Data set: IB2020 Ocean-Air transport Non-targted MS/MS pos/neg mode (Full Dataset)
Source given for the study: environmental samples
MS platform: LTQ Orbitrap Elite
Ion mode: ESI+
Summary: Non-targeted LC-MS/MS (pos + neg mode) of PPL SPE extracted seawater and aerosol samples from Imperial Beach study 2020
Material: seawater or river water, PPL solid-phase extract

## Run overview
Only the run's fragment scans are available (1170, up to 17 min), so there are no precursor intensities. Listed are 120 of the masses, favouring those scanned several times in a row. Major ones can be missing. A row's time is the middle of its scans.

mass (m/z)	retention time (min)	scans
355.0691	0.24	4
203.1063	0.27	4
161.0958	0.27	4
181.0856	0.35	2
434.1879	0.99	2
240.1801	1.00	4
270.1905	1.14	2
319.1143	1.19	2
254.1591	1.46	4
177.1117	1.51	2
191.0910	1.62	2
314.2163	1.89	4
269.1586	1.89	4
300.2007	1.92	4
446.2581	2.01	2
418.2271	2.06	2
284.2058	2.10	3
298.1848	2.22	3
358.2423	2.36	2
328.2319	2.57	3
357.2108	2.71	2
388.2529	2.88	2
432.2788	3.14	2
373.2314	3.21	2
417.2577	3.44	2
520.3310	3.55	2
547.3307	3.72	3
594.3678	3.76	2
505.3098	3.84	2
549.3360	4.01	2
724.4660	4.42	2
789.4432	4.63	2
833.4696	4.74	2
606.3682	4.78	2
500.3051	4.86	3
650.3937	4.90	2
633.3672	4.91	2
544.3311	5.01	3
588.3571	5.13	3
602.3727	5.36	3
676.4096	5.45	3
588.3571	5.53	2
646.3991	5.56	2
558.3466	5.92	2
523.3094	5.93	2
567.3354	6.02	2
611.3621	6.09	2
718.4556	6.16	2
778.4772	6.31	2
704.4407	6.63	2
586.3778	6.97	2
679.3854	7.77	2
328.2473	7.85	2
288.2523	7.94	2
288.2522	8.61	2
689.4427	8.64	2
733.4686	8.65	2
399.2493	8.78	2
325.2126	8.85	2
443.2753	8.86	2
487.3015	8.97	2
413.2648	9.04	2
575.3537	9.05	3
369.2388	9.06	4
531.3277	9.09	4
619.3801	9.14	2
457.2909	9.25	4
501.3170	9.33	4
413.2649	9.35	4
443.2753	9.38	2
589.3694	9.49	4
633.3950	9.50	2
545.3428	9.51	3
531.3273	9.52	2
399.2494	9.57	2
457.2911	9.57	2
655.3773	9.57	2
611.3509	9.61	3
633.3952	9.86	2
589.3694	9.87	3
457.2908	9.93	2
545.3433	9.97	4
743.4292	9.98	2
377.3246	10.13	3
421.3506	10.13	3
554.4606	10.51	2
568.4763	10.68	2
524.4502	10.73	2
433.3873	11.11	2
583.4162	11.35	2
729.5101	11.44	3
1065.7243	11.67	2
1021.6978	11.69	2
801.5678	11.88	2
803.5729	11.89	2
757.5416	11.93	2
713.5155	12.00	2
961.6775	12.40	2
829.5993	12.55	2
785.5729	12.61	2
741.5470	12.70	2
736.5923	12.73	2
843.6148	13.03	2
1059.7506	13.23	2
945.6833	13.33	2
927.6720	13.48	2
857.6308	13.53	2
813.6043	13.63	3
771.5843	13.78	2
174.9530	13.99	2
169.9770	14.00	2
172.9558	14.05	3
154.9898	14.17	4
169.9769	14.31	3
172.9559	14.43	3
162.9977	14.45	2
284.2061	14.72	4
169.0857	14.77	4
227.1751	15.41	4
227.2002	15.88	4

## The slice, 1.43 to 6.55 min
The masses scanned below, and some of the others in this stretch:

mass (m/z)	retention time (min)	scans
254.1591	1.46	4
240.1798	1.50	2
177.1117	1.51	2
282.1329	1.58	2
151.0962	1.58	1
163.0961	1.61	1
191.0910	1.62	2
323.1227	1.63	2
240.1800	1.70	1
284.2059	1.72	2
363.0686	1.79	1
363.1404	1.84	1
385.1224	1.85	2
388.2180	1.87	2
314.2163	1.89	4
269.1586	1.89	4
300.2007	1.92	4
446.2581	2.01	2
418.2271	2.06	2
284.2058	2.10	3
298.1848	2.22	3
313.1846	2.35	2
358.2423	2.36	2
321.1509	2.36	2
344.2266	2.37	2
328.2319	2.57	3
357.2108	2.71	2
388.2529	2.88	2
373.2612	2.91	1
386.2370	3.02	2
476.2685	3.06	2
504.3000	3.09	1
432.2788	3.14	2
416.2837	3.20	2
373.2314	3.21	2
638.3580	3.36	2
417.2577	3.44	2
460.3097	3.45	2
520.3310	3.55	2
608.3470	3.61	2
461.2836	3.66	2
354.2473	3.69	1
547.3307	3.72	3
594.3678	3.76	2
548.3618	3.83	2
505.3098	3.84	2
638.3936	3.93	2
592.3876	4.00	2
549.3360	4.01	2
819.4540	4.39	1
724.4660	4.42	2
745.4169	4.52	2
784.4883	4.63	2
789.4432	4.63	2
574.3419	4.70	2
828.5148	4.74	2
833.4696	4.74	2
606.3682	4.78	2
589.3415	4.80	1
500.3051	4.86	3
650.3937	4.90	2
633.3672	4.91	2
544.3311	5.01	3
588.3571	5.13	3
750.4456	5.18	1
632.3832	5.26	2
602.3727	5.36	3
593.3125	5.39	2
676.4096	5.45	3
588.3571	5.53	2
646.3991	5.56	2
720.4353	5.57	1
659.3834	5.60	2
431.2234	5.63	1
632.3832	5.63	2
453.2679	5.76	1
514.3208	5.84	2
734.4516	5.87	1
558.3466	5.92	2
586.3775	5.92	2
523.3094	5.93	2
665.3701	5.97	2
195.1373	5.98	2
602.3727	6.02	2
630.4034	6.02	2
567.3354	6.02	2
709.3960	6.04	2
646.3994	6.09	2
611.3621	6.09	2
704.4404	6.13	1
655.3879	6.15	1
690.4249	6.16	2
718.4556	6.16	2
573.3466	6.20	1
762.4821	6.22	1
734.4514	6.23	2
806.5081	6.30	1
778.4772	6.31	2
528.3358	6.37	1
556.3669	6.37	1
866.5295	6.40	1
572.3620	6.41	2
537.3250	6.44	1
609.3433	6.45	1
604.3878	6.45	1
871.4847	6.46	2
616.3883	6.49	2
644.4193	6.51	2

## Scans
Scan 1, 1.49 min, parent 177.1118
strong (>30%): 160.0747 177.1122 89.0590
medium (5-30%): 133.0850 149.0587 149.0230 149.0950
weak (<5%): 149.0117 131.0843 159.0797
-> Assigned product ions: 133.0850 C6H13O3+, 89.0590 C4H9O2+. Tentative composition C8H17O4+.

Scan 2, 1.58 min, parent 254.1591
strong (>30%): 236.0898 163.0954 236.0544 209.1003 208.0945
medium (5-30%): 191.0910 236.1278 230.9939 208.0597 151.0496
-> Losses from the precursor: C2H7N to 209.1003, C3H9NO2 to 163.0954. Ion formula C10H24NO6+; adduct and structure open. A better scan would help confirm this.

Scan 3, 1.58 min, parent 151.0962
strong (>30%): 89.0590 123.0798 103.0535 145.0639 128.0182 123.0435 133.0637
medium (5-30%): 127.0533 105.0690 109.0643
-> [M+H]+ of C6H14O4; a weak lead is Triethylene glycol, OCCOCCOCCO or something close to it.

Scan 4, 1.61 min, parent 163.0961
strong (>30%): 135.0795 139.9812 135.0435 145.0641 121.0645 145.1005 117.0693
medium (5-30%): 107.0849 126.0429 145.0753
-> Formula: undetermined. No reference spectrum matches.

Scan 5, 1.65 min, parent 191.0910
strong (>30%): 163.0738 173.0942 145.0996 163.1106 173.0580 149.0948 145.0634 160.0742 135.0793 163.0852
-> Low-mass fragments fit 160.0742 C10H10NO+, 149.0948 C10H13O+, 145.0634 C10H9O+, 135.0793 C9H11O+. Formula: undetermined. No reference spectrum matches.

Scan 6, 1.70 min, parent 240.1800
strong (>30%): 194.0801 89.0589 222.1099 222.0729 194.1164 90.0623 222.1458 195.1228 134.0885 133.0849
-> Ion formula C10H26NO5+; adduct and structure open. A better scan would help confirm this.

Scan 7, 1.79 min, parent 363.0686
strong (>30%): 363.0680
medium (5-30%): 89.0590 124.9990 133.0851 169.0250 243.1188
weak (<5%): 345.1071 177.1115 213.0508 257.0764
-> Low-mass fragments fit 133.0851 C6H13O3+, 89.0590 C4H9O2+. Possible markers: 133.0851 (polyethylene glycol unit), 89.0590 (polyethylene glycol unit). Formula: undetermined. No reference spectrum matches.

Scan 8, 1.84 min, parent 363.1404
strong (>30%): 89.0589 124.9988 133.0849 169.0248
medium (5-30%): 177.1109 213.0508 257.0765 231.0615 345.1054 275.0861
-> Peaks explained: 169.0248 C4H10O5P+, 133.0849 C6H13O3+, 124.9988 C2H6O4P+, 89.0589 C4H9O2+. [M+H]+ of C12H27O10P; best candidate, uncertain: hexaethylene glycol monophosphate, O=P(O)(O)OCCOCCOCCOCCOCCOCCO. (p = 0.65). Likely class: Organic phosphoric acids and derivatives.
Structure candidates for C12H27O10P [M+H]+, most likely first: hexaethylene glycol monophosphate, O=P(O)(O)OCCOCCOCCOCCOCCOCCO: 65%; bis[2-[2-(2-hydroxyethoxy)ethoxy]ethyl] hydrogen phosphate, O=P(O)(OCCOCCOCCO)OCCOCCOCCO: 11%; other: 24%

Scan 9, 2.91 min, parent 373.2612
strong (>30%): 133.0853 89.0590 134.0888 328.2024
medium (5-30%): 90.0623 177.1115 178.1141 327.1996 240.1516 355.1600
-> Losses from the precursor: C2H7N to 328.2024. C16H38NO8+; most likely C16H34O8 as [M+NH4]+. No structure assigned. What was isolated is the M+1 isotope of that ion. (p = 0.76)

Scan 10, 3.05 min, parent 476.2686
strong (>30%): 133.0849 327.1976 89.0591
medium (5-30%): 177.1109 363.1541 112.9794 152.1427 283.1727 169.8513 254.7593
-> Assigned ions: 177.1109 C8H17O4+, 133.0849 C6H13O3+, 89.0591 C4H9O2+. C19H42NO12+; most likely C19H38O12 as [M+NH4]+. No structure assigned. (p = 0.74).
Structure candidates for C19H38O12 [M+NH4]+, most likely first: OCCOCCOCCOCCOCCOCCOCCOC1OCC(O)C(O)C1O (in silico): 14%; OCCOCCOCCOCCOCCOCCOCCOC1OC(CO)C(O)C1O (in silico): 3%; other: 83%

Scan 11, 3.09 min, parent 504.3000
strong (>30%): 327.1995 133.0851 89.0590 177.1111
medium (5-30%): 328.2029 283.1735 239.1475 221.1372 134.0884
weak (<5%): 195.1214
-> C21H46NO12+; most likely C21H42O12 as [M+NH4]+. No structure assigned. (p = 0.90) Likely class: Organooxygen compounds.

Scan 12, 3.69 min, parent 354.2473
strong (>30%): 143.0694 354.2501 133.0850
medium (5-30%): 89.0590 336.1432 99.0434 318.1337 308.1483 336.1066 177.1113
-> Ranked ion formulas (unconfirmed): C16H36NO7+ 0.56. Under C16H36NO7+: peaks explained: 143.0694 C7H11O3+, 133.0850 C6H13O3+, 89.0590 C4H9O2+. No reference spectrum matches.

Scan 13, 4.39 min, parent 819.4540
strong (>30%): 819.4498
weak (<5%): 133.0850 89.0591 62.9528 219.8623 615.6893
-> C35H72NaO19+; most likely C35H72O19 as [M+Na]+. No structure assigned. This ion alone may not settle the call. (p = 0.84)

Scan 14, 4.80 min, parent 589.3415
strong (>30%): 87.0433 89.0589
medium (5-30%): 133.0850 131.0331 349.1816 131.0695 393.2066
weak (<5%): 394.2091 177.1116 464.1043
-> Fragments: 133.0850 C6H13O3+, 89.0589 C4H9O2+, 87.0433 C4H7O2+. C26H53O14+; most likely C26H52O14 as [M+H]+. No structure assigned. (p = 0.90).
Structure candidates for C26H52O14 [M+H]+, most likely first: CC(=O)OCCOCCOCCOCCOCCOCCOCCOCCOCCOCCOCCOCCO (in silico): 19%; COC(=O)CCOCCOCCOCCOCCOCCOCCOCCOCCOCCOCCOCCO: 5%; other: 76%

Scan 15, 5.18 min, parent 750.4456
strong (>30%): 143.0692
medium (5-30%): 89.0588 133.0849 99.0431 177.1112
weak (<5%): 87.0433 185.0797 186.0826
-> Ranked ion formulas (unconfirmed): C33H68NO17+ 0.68. If right, neutral C33H64O17, [M+NH4]+. Under C33H68NO17+: fragment formulas: 143.0692 C7H11O3+, 133.0849 C6H13O3+, 89.0588 C4H9O2+. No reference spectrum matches.

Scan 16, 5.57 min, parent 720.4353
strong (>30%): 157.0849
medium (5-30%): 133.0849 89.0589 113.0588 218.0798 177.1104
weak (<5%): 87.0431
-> Tentative composition C32H66NO16+. This spectrum alone may not be enough to confirm it. (p = 0.69).
Structure candidates for C32H62O16 [M+NH4]+, most likely first: O=C(CCCCCCC(=O)OCCOCCOCCOCCOCCOCCO)OCCOCCOCCOCCOCCOCCO (in silico): 5%; O=C(O)CCCCCCC(=O)OCCOCCOCCOCCOCCOCCOCCOCCOCCOCCOCCOCCO (in silico): 5%; other: 90%

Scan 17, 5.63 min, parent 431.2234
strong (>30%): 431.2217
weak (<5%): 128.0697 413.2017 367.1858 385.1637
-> Tentative composition C19H36NaO9+. This ion alone may not settle the call.

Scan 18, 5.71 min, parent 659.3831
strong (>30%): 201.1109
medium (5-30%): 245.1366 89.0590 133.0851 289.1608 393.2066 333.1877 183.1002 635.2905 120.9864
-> C30H59O15+; most likely C30H58O15 as [M+H]+. No structure assigned. A better scan would help confirm this. (p = 0.83).
Structure candidates for C30H58O15 [M+H]+, most likely first: O=C(O)CCCCCCC(=O)OCCOCCOCCOCCOCCOCCOCCOCCOCCOCCOCCO (in silico): 6%; O=C(CCCCCCC(=O)OCCOCCOCCOCCOCCOCCO)OCCOCCOCCOCCOCCO (in silico): 4%; other: 90%

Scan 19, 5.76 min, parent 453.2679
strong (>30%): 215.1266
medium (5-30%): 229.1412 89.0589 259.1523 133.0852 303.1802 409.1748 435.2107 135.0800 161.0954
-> Peaks explained: 259.1523 C13H23O5+, 229.1412 C12H21O4+, 215.1266 C11H19O4+, 89.0589 C4H9O2+. Tentative composition C21H41O10+. (p = 0.59).
Structure candidates for C21H40O10 [M+H]+, most likely first: C#CCOCCOCCOCCOCCOCCOCCOCCOCCOCCO: 21%; other: 79%

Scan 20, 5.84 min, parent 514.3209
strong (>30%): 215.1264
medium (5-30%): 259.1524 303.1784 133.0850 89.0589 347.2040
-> Assigned product ions: 259.1524 C13H23O5+, 215.1264 C11H19O4+, 133.0850 C6H13O3+, 89.0589 C4H9O2+. C23H48NO11+; most likely C23H44O11 as [M+NH4]+. No structure assigned. (p = 0.88).
Structure candidates for C23H44O11 [M+NH4]+, most likely first: O=C(O)CCCCCCCC(=O)OCCOCCOCCOCCOCCOCCOCCO (in silico): 15%; O=C(CCCCCCCC(=O)OCCOCCOCCOCCO)OCCOCCOCCO (in silico): 7%; other: 78%

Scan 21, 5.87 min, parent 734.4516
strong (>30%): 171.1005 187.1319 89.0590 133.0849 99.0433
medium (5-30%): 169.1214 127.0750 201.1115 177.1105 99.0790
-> Low-mass fragments fit 171.1005 C9H15O3+, 169.1214 C10H17O2+, 133.0849 C6H13O3+, 99.0433 C5H7O2+, 89.0590 C4H9O2+. Possible markers: 133.0849 (polyethylene glycol unit), 89.0590 (polyethylene glycol unit). Formula: undetermined. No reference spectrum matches.

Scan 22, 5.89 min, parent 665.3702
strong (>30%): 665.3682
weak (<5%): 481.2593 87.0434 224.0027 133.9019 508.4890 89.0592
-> Low-mass fragments fit 89.0592 C4H9O2+, 87.0434 C4H7O2+. Possible markers: 89.0592 (polyethylene glycol unit). Formula: undetermined. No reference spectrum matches.

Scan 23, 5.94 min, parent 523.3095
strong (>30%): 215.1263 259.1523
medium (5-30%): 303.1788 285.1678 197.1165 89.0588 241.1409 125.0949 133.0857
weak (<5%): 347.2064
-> Tentative composition C25H47O11+. This ion alone may not settle the call. (p = 0.80)

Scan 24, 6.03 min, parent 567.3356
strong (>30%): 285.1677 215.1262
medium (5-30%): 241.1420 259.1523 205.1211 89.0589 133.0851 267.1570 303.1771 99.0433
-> Assigned product ions: 285.1677 C15H25O5+, 259.1523 C13H23O5+, 241.1420 C13H21O4+, 215.1262 C11H19O4+. C27H51O12+; most likely C27H50O12 as [M+H]+. No structure assigned. (p = 0.71)

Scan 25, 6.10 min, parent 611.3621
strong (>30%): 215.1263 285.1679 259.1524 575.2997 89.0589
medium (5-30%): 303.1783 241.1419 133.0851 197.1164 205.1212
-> Assigned product ions: 303.1783 C15H27O6+, 285.1679 C15H25O5+, 259.1524 C13H23O5+, 241.1419 C13H21O4+, 215.1263 C11H19O4+, 89.0589 C4H9O2+. Tentative composition C29H55O13+. (p = 0.53)

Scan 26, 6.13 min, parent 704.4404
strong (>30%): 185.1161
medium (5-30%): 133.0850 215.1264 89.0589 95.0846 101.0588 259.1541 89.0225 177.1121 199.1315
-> Tentative composition C32H66NO15+. This spectrum alone may not be enough to confirm it. (p = 0.67)

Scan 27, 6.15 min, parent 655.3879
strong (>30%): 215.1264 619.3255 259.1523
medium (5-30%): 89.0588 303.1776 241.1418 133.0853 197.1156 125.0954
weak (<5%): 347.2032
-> Fragment formulas: 303.1776 C15H27O6+, 259.1523 C13H23O5+, 215.1264 C11H19O4+, 89.0588 C4H9O2+. Tentative composition C31H59O14+. (p = 0.53)

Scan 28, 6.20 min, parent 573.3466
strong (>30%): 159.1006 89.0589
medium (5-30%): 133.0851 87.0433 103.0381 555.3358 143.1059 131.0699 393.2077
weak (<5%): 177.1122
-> Fragments: 159.1006 C8H15O3+, 133.0851 C6H13O3+, 89.0589 C4H9O2+, 87.0433 C4H7O2+. C26H53O13+; most likely C26H52O13 as [M+H]+. No structure assigned. (p = 0.86).
Structure candidates, most likely first: HO-PEG13-OH, OCCOCCOCCOCCOCCOCCOCCOCCOCCOCCOCCOCCOCCO as [M+H-H2O]+: 14%; CCCCOC(=O)COCCOCCOCCOCCOCCOCCOCCOCCOCCOCCO as [M+H]+ (in silico): 9%; other: 77%

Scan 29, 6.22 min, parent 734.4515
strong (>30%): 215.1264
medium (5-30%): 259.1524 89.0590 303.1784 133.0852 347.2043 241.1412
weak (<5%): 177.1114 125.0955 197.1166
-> Fragments: 259.1524 C13H23O5+, 215.1264 C11H19O4+. C33H68NO16+; most likely C33H64O16 as [M+NH4]+. No structure assigned. (p = 0.87)

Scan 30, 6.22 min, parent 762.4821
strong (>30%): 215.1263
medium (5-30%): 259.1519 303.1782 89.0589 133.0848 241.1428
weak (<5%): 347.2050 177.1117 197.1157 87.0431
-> Assigned product ions: 303.1782 C15H27O6+, 259.1519 C13H23O5+, 215.1263 C11H19O4+. C35H72NO16+; most likely C35H68O16 as [M+NH4]+. No structure assigned. (p = 0.77)

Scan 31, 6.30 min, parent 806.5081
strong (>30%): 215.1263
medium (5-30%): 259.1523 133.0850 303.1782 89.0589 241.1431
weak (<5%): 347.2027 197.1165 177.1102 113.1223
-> Tentative composition C37H76NO17+. (p = 0.68)

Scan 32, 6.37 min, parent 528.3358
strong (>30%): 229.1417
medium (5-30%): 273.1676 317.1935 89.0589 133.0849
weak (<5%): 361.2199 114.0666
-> Assigned product ions: 273.1676 C14H25O5+, 229.1417 C12H21O4+, 133.0849 C6H13O3+, 89.0589 C4H9O2+. C24H50NO11+; most likely C24H46O11 as [M+NH4]+. No structure assigned. (p = 0.96)

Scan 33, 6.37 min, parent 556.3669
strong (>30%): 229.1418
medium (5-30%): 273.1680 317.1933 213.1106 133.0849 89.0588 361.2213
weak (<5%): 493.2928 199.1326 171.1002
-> Assigned product ions: 273.1680 C14H25O5+, 229.1418 C12H21O4+, 213.1106 C11H17O4+. C26H54NO11+; most likely C26H50O11 as [M+NH4]+. No structure assigned. (p = 0.76)

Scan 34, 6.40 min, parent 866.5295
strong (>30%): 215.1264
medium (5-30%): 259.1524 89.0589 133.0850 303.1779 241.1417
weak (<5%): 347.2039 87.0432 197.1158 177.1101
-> Assigned product ions: 259.1524 C13H23O5+, 215.1264 C11H19O4+. C39H80NO19+; most likely C39H76O19 as [M+NH4]+. No structure assigned. (p = 0.96).
Structure candidates for C39H76O19 [M+NH4]+, most likely first: O=C(O)CCCCCCCC(=O)OCCOCCOCCOCCOCCOCCOCCOCCOCCOCCOCCOCCOCCOCCOCCO (in silico): 20%; other: 80%

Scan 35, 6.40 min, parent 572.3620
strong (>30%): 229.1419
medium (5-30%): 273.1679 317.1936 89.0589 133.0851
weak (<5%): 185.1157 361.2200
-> Assigned product ions: 273.1679 C14H25O5+, 229.1419 C12H21O4+, 133.0851 C6H13O3+, 89.0589 C4H9O2+. [M+NH4]+ of C26H50O12; best candidate, uncertain: O=C(CCCCCCCCC(=O)OCCOCCOCCOCCO)OCCOCCOCCOCCO. (p = 0.67).
Structure candidates for C26H50O12 [M+NH4]+, most likely first: O=C(CCCCCCCCC(=O)OCCOCCOCCOCCO)OCCOCCOCCOCCO: 67%; other: 33%

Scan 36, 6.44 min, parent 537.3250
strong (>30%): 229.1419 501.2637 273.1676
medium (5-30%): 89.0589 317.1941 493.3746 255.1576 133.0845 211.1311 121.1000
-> Appears at about the same time as scan 35, and together they fit one molecule, C26H50O12, as [M+NH4]+ there and [M+H-H2O]+ here. The ion is then C26H49O11+.

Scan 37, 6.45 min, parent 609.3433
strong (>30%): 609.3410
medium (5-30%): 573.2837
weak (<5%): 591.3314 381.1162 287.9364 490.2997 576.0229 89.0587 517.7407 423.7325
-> Tentative composition C40H46N2NaO2+. This ion alone may not settle the call.

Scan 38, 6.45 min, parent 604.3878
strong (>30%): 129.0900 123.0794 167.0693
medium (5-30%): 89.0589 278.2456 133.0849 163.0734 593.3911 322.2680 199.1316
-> Fragments: 129.0900 C7H13O2+, 123.0794 C8H11O+. Tentative composition C27H58NO13+. (p = 0.51)

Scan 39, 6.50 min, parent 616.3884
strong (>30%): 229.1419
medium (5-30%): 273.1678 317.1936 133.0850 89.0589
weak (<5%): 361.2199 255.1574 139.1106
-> Peaks explained: 273.1678 C14H25O5+, 229.1419 C12H21O4+. C28H58NO13+; most likely C28H54O13 as [M+NH4]+. No structure assigned. (p = 0.98).
Structure candidates for C28H54O13 [M+NH4]+, most likely first: O=C(CCCCCCCCC(=O)OCCOCCOCCOCCOCCO)OCCOCCOCCOCCO (in silico): 9%; O=C(O)CCCCCCCCC(=O)OCCOCCOCCOCCOCCOCCOCCOCCOCCO (in silico): 7%; other: 84%

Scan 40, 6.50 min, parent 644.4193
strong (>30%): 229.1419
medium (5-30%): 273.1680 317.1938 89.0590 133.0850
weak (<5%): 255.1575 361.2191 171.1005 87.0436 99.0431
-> Fragments: 273.1680 C14H25O5+, 229.1419 C12H21O4+. C30H62NO13+; most likely C30H58O13 as [M+NH4]+. No structure assigned. (p = 0.97)

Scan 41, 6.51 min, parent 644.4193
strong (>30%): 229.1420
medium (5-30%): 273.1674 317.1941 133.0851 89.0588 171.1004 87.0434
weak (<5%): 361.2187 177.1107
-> Assigned ions: 317.1941 C16H29O6+, 273.1674 C14H25O5+, 229.1420 C12H21O4+. C30H62NO13+; most likely C30H58O13 as [M+NH4]+. No structure assigned. (p = 0.97)

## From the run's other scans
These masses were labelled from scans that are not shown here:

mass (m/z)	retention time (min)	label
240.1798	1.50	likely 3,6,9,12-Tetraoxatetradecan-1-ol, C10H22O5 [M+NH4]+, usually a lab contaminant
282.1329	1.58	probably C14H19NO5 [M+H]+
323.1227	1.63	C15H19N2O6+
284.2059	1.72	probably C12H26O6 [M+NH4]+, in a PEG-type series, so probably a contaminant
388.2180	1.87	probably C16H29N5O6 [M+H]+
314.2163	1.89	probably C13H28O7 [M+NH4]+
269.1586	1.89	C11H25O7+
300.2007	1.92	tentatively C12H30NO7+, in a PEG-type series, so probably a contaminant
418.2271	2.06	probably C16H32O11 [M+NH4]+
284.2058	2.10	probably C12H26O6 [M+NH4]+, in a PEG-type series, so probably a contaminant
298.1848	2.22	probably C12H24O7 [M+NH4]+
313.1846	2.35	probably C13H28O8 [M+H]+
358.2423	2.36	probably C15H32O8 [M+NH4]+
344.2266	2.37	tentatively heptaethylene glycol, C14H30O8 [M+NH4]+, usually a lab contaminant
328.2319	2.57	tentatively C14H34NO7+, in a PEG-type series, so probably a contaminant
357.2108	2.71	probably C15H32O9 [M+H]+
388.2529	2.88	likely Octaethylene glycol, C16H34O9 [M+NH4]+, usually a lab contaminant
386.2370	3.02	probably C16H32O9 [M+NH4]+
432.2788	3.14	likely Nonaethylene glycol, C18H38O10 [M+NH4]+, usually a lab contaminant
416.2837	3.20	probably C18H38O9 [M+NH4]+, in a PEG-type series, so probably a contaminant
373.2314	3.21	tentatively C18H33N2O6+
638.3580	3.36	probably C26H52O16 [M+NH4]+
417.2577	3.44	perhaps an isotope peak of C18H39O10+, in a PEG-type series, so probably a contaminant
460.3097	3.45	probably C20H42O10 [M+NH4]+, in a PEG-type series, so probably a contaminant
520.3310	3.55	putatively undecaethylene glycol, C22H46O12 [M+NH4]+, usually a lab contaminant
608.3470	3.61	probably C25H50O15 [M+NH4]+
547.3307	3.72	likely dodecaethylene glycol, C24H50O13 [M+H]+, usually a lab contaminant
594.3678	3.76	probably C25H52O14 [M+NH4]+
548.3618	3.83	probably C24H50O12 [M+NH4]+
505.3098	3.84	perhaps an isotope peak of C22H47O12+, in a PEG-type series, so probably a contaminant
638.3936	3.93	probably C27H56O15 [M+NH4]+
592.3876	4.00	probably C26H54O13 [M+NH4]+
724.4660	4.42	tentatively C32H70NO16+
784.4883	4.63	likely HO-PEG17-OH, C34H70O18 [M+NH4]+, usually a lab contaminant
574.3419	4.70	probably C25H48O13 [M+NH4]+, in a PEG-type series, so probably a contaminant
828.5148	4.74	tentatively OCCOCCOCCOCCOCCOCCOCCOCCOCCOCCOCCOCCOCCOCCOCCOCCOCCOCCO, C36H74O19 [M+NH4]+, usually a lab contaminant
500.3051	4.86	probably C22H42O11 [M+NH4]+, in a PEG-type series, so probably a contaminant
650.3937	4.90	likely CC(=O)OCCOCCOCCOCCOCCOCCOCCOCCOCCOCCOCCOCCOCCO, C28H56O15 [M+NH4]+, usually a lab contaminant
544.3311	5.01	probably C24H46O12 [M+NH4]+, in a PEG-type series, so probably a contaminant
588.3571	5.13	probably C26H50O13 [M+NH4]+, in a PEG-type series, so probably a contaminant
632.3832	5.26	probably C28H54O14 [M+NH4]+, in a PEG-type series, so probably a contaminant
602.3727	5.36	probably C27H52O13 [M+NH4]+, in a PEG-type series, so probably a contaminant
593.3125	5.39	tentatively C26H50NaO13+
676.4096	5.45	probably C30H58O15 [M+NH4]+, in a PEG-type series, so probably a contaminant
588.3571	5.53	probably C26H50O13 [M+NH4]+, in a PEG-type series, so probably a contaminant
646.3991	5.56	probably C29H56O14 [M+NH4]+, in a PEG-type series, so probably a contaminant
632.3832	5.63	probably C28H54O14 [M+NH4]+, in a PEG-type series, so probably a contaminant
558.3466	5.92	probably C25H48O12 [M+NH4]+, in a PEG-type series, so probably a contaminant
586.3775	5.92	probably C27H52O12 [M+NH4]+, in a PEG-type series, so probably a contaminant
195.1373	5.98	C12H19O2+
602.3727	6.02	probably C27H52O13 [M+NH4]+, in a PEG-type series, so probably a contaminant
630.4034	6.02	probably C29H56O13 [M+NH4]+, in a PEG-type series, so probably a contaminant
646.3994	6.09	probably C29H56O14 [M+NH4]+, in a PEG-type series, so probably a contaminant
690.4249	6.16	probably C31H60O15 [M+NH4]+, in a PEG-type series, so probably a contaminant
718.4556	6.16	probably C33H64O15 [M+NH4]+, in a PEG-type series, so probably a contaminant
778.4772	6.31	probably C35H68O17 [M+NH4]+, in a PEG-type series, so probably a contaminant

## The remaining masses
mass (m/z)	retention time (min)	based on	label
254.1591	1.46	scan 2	probably C10H24NO6+
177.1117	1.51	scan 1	tentatively C8H17O4+
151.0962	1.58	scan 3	tentatively Triethylene glycol or an isomer, C6H14O4 [M+H]+, usually a lab contaminant
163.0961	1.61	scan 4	unknown
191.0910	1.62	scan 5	unknown
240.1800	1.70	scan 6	probably C10H26NO5+, in a PEG-type series, so probably a contaminant
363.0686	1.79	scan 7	unknown
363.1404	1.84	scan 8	tentatively hexaethylene glycol monophosphate, C12H27O10P [M+H]+, usually a lab contaminant
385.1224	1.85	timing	probably [M+Na]+ of the molecule that gives 363.1404 (tentatively hexaethylene glycol monophosphate), usually a lab contaminant
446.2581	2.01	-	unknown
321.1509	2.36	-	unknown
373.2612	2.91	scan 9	perhaps an isotope peak of C16H38NO8+
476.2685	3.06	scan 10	probably C19H38O12 [M+NH4]+
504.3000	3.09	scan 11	probably C21H42O12 [M+NH4]+
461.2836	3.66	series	likely an ethoxylated polymer, one of a series with steps of C2H4O
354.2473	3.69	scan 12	unknown
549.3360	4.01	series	likely an ethoxylated polymer, one of a series with steps of C2H4O
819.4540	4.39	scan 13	probably C35H72O19 [M+Na]+
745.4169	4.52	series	likely an ethoxylated polymer, one of a series with steps of C2H4O
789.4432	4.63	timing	probably [M+Na]+ of the molecule that gives 784.4883 (likely HO-PEG17-OH), usually a lab contaminant
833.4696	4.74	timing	probably [M+Na]+ of the molecule that gives 828.5148 (C36H74O19), usually a lab contaminant
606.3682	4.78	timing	probably [M+NH4]+ of the molecule that gives 589.3415 (C26H52O14)
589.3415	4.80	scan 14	probably C26H52O14 [M+H]+
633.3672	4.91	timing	probably [M+H]+ of the molecule that gives 650.3937 (C28H56O15), usually a lab contaminant
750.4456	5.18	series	likely an ethoxylated polymer, one of a series with steps of C2H4O
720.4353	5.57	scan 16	tentatively C32H66NO16+, in a PEG-type series, so probably a contaminant
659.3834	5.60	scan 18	probably C30H58O15 [M+H]+, in a PEG-type series, so probably a contaminant
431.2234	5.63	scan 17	tentatively C19H36NaO9+
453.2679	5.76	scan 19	tentatively C21H41O10+
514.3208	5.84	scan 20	probably C23H44O11 [M+NH4]+, in a PEG-type series, so probably a contaminant
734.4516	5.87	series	likely an ethoxylated polymer, one of a series with steps of C2H4O
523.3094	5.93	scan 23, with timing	probably [M+H-H2O]+ of the molecule that gives 558.3466 (C25H48O12), in a PEG-type series, so probably a contaminant
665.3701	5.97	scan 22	unknown
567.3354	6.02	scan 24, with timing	probably [M+H-H2O]+ of the molecule that gives 602.3727 (C27H52O13), in a PEG-type series, so probably a contaminant
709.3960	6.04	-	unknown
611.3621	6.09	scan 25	tentatively C29H55O13+
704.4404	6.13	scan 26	tentatively C32H66NO15+, in a PEG-type series, so probably a contaminant
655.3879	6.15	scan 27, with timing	probably [M+H-H2O]+ of the molecule that gives 690.4249 (C31H60O15), in a PEG-type series, so probably a contaminant
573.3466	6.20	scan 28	probably C26H52O13 [M+H]+
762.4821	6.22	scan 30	probably C35H68O16 [M+NH4]+, in a PEG-type series, so probably a contaminant
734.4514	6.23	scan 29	probably C33H64O16 [M+NH4]+, in a PEG-type series, so probably a contaminant
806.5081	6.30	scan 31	tentatively C37H76NO17+, in a PEG-type series, so probably a contaminant
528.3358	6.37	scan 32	probably C24H46O11 [M+NH4]+, in a PEG-type series, so probably a contaminant
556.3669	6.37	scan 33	probably C26H50O11 [M+NH4]+
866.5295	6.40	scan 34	probably C39H76O19 [M+NH4]+
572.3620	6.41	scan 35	tentatively O=C(CCCCCCCCC(=O)OCCOCCOCCOCCO)OCCOCCOCCOCCO, C26H50O12 [M+NH4]+, usually a lab contaminant
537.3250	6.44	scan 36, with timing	probably [M+H-H2O]+ of the molecule that gives 572.3620 (tentatively O=C(CCCCCCCCC(=O)OCCOCCOCCOCCO)OCCOCCOCCOCCO), usually a lab contaminant
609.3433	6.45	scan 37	tentatively C40H46N2NaO2+
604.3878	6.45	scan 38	tentatively C27H58NO13+
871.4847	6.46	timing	probably [M+Na]+ of the molecule that gives 866.5295 (C39H76O19)
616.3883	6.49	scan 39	probably C28H54O13 [M+NH4]+, in a PEG-type series, so probably a contaminant
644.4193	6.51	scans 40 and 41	probably C30H58O13 [M+NH4]+

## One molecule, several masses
- At 1.84 min, 2 masses probably come from one molecule, tentatively hexaethylene glycol monophosphate (C12H27O10P), usually a lab contaminant: 363.1404 [M+H]+ and 385.1224 [M+Na]+.
- At 4.63 min, 2 masses probably come from one molecule, likely HO-PEG17-OH (C34H70O18), usually a lab contaminant: 784.4883 [M+NH4]+ and 789.4432 [M+Na]+.
- At 4.74 min, 2 masses probably come from one molecule, tentatively OCCOCCOCCOCCOCCOCCOCCOCCOCCOCCOCCOCCOCCOCCOCCOCCOCCOCCO (C36H74O19), usually a lab contaminant: 828.5148 [M+NH4]+ and 833.4696 [M+Na]+.
- At 4.80 min, 2 masses probably come from one molecule, C26H52O14: 589.3415 [M+H]+ and 606.3682 [M+NH4]+.
- At 4.90 min, 2 masses probably come from one molecule, likely CC(=O)OCCOCCOCCOCCOCCOCCOCCOCCOCCOCCOCCOCCOCCO (C28H56O15), usually a lab contaminant: 650.3937 [M+NH4]+ and 633.3672 [M+H]+.
- At 5.92 min, 2 masses probably come from one molecule, C25H48O12, in a PEG-type series, so probably a contaminant: 558.3466 [M+NH4]+ and 523.3094 [M+H-H2O]+.
- At 6.02 min, 2 masses probably come from one molecule, C27H52O13, in a PEG-type series, so probably a contaminant: 602.3727 [M+NH4]+ and 567.3354 [M+H-H2O]+.
- At 6.16 min, 2 masses probably come from one molecule, C31H60O15, in a PEG-type series, so probably a contaminant: 690.4249 [M+NH4]+ and 655.3879 [M+H-H2O]+.
- At 6.40 min, 2 masses probably come from one molecule, C39H76O19: 866.5295 [M+NH4]+ and 871.4847 [M+Na]+.
- At 6.41 min, 2 masses probably come from one molecule, tentatively O=C(CCCCCCCCC(=O)OCCOCCOCCOCCO)OCCOCCOCCOCCO (C26H50O12), usually a lab contaminant: 572.3620 [M+NH4]+ and 537.3250 [M+H-H2O]+.